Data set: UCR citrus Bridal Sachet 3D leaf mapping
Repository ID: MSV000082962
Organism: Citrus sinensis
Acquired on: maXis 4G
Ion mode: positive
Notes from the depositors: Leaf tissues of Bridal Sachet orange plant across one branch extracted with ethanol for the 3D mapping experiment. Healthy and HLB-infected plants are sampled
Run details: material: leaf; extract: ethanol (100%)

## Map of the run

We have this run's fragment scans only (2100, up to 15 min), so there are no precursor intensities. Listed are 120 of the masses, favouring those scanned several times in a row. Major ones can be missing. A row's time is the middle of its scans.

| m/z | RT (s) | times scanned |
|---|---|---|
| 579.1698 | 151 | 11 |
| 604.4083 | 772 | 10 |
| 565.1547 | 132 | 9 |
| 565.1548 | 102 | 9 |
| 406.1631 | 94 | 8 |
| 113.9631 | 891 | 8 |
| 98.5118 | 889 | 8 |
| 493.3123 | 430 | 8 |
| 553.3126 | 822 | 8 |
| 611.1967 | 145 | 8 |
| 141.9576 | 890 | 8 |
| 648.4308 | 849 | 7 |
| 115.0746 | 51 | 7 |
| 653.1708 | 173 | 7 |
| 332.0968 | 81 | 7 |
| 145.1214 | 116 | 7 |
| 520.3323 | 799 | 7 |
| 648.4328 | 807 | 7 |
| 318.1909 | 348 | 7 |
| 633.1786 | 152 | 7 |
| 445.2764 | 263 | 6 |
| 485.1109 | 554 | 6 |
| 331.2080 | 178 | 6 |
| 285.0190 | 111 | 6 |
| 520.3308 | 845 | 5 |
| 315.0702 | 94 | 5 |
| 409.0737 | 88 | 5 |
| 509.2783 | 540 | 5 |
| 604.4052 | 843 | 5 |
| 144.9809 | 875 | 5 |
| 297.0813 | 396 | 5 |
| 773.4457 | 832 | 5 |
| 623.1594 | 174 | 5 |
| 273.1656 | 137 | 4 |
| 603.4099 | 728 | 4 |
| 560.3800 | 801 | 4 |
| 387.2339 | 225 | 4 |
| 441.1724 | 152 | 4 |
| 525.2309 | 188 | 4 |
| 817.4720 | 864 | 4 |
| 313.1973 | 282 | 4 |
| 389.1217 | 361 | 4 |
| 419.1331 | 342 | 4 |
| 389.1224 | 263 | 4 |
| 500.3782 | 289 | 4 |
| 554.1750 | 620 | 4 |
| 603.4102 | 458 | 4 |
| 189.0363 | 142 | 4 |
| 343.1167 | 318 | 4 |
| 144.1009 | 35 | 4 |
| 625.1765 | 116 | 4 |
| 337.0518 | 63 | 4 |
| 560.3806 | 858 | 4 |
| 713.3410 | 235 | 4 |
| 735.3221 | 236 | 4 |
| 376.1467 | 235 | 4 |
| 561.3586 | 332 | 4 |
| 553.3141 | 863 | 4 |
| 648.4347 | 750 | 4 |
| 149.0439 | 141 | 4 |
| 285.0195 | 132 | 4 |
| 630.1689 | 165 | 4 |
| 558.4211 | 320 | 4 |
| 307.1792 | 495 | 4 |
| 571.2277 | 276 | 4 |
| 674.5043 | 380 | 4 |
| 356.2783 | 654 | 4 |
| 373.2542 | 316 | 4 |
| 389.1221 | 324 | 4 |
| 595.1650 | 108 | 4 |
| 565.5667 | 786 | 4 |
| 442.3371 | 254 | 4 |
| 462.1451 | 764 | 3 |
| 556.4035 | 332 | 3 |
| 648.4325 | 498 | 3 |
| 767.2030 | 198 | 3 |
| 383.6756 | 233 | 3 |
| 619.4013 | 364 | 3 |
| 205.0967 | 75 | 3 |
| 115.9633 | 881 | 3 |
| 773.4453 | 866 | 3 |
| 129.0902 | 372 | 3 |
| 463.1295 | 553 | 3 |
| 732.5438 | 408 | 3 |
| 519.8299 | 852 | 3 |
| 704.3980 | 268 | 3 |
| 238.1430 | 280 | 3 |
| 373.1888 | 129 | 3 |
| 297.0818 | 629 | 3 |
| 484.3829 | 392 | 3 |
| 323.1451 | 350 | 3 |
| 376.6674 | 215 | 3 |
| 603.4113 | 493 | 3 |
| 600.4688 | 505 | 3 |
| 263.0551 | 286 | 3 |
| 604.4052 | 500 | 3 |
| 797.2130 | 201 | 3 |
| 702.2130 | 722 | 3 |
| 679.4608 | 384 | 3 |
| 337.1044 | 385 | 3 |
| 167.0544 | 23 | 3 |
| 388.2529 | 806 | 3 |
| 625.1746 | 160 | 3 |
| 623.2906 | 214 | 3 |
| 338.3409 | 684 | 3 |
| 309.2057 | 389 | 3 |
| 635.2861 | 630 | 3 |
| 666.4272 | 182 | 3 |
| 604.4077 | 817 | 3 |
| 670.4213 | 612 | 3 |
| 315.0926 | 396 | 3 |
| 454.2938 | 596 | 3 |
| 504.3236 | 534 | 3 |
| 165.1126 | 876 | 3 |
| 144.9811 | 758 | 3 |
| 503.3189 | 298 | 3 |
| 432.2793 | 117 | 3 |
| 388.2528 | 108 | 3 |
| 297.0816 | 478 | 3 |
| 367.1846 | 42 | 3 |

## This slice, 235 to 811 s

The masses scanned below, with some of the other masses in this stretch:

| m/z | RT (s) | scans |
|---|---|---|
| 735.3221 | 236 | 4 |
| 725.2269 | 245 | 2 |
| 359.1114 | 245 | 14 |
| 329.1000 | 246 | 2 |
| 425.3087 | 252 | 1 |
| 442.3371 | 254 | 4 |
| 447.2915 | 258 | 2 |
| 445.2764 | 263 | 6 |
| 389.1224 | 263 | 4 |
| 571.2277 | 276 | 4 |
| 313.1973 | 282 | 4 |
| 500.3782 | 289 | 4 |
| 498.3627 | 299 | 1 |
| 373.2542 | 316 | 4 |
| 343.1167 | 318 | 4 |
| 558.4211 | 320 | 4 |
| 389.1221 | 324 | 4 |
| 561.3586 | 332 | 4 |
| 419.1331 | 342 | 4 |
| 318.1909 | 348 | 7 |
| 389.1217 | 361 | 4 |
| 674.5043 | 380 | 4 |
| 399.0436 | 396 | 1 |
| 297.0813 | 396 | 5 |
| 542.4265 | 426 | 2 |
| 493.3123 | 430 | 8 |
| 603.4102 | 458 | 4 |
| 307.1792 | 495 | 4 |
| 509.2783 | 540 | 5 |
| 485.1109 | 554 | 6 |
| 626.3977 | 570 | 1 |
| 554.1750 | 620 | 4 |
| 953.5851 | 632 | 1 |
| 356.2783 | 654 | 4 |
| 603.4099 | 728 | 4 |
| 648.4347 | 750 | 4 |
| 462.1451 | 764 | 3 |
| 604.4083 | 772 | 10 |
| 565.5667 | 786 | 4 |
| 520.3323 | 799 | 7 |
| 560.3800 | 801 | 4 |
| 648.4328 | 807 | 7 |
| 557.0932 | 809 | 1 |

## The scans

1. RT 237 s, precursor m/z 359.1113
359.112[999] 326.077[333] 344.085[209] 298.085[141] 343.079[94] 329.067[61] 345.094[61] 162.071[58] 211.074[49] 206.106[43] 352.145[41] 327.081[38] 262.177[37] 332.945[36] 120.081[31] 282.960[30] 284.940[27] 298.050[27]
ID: Ion C19H19O7+, likely [M+H]+ of C19H18O7; structure open. Confidence 0.85. Class: Flavonoids.
Peak formulas, by exact mass: 359.112 precursor | 345.094 C18H17O7+ loss of CH2 | 343.079 C18H15O7+ loss of CH4 | 329.067 C17H13O7+ loss of C2H6 | 211.074 C14H11O2+

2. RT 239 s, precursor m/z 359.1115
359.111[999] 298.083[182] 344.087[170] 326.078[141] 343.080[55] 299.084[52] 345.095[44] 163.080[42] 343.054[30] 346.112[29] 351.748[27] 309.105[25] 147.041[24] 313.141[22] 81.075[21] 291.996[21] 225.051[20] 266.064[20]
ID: Ion C19H19O7+, likely [M+H]+ of C19H18O7; structure open. Confidence 0.90. Class: Flavonoids.
Peak formulas, by exact mass: 359.111 precursor | 345.095 C18H17O7+ loss of CH2 | 343.080 C18H15O7+ loss of CH4
Structure candidates for C19H18O7 [M+H]+, most likely first: COc1cc(OC)c2c(=O)c(O)c(-c3ccc(OC)c(OC)c3)oc2c1, p=13% | COc1cc(OC)c2c(=O)c(O)c(-c3cccc(OC)c3OC)oc2c1, p=3% | none of these, p=84%

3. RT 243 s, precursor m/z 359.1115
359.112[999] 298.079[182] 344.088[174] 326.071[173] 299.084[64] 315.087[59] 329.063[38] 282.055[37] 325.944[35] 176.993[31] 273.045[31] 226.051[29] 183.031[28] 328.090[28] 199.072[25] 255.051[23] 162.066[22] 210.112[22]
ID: Ion C19H19O7+, likely [M+H]+ of C19H18O7; structure open.

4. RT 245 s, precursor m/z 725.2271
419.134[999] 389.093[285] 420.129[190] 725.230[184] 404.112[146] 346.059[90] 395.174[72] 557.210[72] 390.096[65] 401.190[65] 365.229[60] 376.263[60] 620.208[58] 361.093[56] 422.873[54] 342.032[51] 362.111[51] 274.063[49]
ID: Ion formula probably C33H41O18+. This scan alone may not settle the call. Confidence 0.81.
Peak formulas, by exact mass: 725.230 precursor | 401.190 C30H25O+ | 365.229 C21H33O5+
Structure candidates for C33H40O18 [M+H]+, most likely first: Natsudaidain 3-(4-O-3-hydroxy-3-methylglutaroylglucoside), COc1ccc(-c2oc3c(OC)c(OC)c(OC)c(OC)c3c(=O)c2OC2OC(CO)C(OC(=O)CC(C)(O)CC(=O)O)C(O)C2O)cc1OC, p=14% | COc1ccc(-c2oc3c(OC)c(OC)c(OC)c(OC)c3c(=O)c2OC2OC(COC(=O)CC(C)(O)CC(=O)O)C(O)C(O)C2O)cc1OC, p=5% | none of these, p=81%

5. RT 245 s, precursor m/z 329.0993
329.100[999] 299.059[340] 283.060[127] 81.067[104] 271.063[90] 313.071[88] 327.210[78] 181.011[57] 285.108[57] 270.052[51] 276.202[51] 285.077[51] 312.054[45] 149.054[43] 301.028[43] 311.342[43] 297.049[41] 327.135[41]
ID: Ion formula probably C18H17O6+.

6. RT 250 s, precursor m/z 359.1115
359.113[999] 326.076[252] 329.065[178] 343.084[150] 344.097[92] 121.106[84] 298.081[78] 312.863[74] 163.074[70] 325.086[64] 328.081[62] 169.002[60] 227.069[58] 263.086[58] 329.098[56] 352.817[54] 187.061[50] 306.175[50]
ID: Ion formula probably C19H19O7+.

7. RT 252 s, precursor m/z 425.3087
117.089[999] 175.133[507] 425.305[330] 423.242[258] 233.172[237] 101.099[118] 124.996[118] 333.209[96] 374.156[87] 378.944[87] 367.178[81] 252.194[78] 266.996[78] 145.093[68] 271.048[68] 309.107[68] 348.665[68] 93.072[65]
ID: [M+H]+ of C21H44O8, probably PPG (7), CC(O)COC(C)COC(C)COC(C)COC(C)COC(C)COC(C)CO. Confidence 0.83.
Peak formulas, by exact mass: 425.305 precursor | 233.172 C12H25O4+ | 175.133 C9H19O3+ | 117.089 C6H13O2+
Structure candidates for C21H44O8 [M+H]+, most likely first: PPG (7), CC(O)COC(C)COC(C)COC(C)COC(C)COC(C)COC(C)CO, p=83% | none of these, p=17%

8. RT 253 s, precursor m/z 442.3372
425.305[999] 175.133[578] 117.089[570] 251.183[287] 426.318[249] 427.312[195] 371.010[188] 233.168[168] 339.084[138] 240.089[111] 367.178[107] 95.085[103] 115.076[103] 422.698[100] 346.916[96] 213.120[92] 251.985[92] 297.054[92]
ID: Appears at about the same time as scan 7, and together they fit one molecule, C21H44O8, as [M+H]+ there and [M+NH4]+ here. Tentatively PPG (7), CC(O)COC(C)COC(C)COC(C)COC(C)COC(C)COC(C)CO or a related isomer (C21H44O8, [M+NH4]+). Confidence 0.58.
Peak formulas, by exact mass: 425.305 C21H45O8+ loss of NH3 | 251.183 C12H27O5+ | 175.133 C9H19O3+ | 115.076 C6H11O2+ | 95.085 C7H11+
Structure candidates for C21H44O8 [M+NH4]+, most likely first: PPG (7), CC(O)COC(C)COC(C)COC(C)COC(C)COC(C)COC(C)CO, p=43% | none of these, p=57%

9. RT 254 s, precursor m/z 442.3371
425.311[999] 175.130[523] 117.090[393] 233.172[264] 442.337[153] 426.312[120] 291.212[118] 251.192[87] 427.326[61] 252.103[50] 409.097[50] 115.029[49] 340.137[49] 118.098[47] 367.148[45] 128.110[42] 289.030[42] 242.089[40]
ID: Elutes with scan 7, and the two masses fit one molecule, C21H44O8, as [M+H]+ there and [M+NH4]+ here. That would make the ion C21H48NO8+.
Peak formulas, by exact mass: 442.337 precursor | 425.311 C21H45O8+ loss of NH3 | 233.172 C12H25O4+ | 117.090 C6H13O2+

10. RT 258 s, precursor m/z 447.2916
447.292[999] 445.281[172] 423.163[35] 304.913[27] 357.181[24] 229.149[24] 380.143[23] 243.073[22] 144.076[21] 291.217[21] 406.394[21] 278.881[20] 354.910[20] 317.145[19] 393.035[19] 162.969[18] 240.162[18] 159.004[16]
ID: Ion formula probably C21H44NaO8+. Another ion of the same compound would help confirm this.

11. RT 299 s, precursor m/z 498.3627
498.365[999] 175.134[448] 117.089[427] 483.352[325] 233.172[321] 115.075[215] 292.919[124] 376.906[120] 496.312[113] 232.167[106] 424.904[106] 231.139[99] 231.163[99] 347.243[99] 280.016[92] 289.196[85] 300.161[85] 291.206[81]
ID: Unassigned.

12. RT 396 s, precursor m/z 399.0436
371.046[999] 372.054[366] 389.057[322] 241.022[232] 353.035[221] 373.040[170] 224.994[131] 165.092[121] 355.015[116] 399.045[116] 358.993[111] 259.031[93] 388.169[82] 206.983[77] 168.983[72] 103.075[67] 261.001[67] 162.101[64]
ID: Losses from the precursor: CO to 371.046, CH2O2 to 353.035.

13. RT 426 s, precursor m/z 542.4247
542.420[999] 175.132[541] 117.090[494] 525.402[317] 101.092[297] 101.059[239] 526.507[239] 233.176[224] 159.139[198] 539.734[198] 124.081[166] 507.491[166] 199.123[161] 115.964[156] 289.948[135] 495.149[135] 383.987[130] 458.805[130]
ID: Unknown.

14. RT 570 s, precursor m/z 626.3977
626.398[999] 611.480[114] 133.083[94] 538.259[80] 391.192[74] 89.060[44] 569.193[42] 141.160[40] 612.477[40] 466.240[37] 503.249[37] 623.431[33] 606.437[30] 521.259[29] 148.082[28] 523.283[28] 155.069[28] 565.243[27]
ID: Fragments with one fitting formula: 89.060 C4H9O2+. Commonly read as 89.060 (polyethylene glycol unit), though other structures fit.

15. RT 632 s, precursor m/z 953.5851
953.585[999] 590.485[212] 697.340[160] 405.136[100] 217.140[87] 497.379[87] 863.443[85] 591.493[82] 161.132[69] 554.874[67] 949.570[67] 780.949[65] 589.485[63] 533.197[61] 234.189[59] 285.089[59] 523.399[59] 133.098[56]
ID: Fragments with one fitting formula: 161.132 C12H17+.

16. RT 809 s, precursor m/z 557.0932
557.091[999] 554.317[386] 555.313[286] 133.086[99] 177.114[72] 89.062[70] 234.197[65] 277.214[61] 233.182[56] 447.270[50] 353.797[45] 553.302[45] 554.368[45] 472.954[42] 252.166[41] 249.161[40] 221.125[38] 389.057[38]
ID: Unknown.

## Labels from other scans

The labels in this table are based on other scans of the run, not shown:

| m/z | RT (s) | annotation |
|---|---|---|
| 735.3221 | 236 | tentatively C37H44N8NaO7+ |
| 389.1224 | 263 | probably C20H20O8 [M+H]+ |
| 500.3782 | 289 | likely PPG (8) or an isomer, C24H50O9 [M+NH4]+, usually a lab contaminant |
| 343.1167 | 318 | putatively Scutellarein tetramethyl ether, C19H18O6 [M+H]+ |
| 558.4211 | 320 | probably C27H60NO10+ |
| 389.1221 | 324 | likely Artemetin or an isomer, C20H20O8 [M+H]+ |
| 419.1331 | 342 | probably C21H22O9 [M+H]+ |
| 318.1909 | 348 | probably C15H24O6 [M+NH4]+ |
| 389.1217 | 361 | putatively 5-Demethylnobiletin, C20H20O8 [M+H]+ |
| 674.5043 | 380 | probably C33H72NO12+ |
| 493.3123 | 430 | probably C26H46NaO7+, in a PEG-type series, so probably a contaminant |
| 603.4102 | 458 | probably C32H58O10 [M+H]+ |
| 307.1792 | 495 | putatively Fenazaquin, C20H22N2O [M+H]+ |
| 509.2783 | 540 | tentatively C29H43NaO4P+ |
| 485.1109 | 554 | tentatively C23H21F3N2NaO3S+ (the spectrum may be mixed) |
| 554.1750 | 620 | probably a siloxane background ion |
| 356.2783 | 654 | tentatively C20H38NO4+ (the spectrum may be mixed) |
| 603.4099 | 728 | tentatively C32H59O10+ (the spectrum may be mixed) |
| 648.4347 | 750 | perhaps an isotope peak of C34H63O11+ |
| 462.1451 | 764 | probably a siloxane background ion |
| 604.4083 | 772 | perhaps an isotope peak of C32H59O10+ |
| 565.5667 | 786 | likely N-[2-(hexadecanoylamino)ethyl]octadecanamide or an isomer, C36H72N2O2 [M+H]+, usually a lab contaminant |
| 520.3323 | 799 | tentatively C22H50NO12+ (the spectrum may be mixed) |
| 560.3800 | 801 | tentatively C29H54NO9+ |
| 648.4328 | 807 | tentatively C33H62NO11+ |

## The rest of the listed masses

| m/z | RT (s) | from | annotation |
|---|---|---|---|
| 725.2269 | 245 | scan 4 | tentatively C33H41O18+ |
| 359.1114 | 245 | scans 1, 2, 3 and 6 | probably C19H18O7 [M+H]+ |
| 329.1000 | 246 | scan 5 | tentatively C18H17O6+ |
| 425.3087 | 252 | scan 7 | likely PPG (7), C21H44O8 [M+H]+, usually a lab contaminant |
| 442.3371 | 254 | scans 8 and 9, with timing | probably [M+NH4]+ of the molecule that gives 425.3087 (likely PPG (7)), usually a lab contaminant |
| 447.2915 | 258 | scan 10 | tentatively C21H44NaO8+ |
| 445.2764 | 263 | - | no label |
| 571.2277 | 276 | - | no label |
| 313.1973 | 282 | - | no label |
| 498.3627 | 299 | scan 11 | no label |
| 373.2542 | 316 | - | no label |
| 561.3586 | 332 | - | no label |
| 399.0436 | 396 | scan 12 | no label |
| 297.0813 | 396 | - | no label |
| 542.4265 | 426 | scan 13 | no label |
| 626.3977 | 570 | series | probably a PEG-type polymer or detergent, in a series 44.026 Da apart in neutral mass |
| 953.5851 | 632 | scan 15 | no label |
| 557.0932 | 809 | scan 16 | no label |

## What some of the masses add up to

- At 252 s, 2 masses probably come from one molecule, likely PPG (7) (C21H44O8), usually a lab contaminant: 425.3087 [M+H]+ and 442.3371 [M+NH4]+.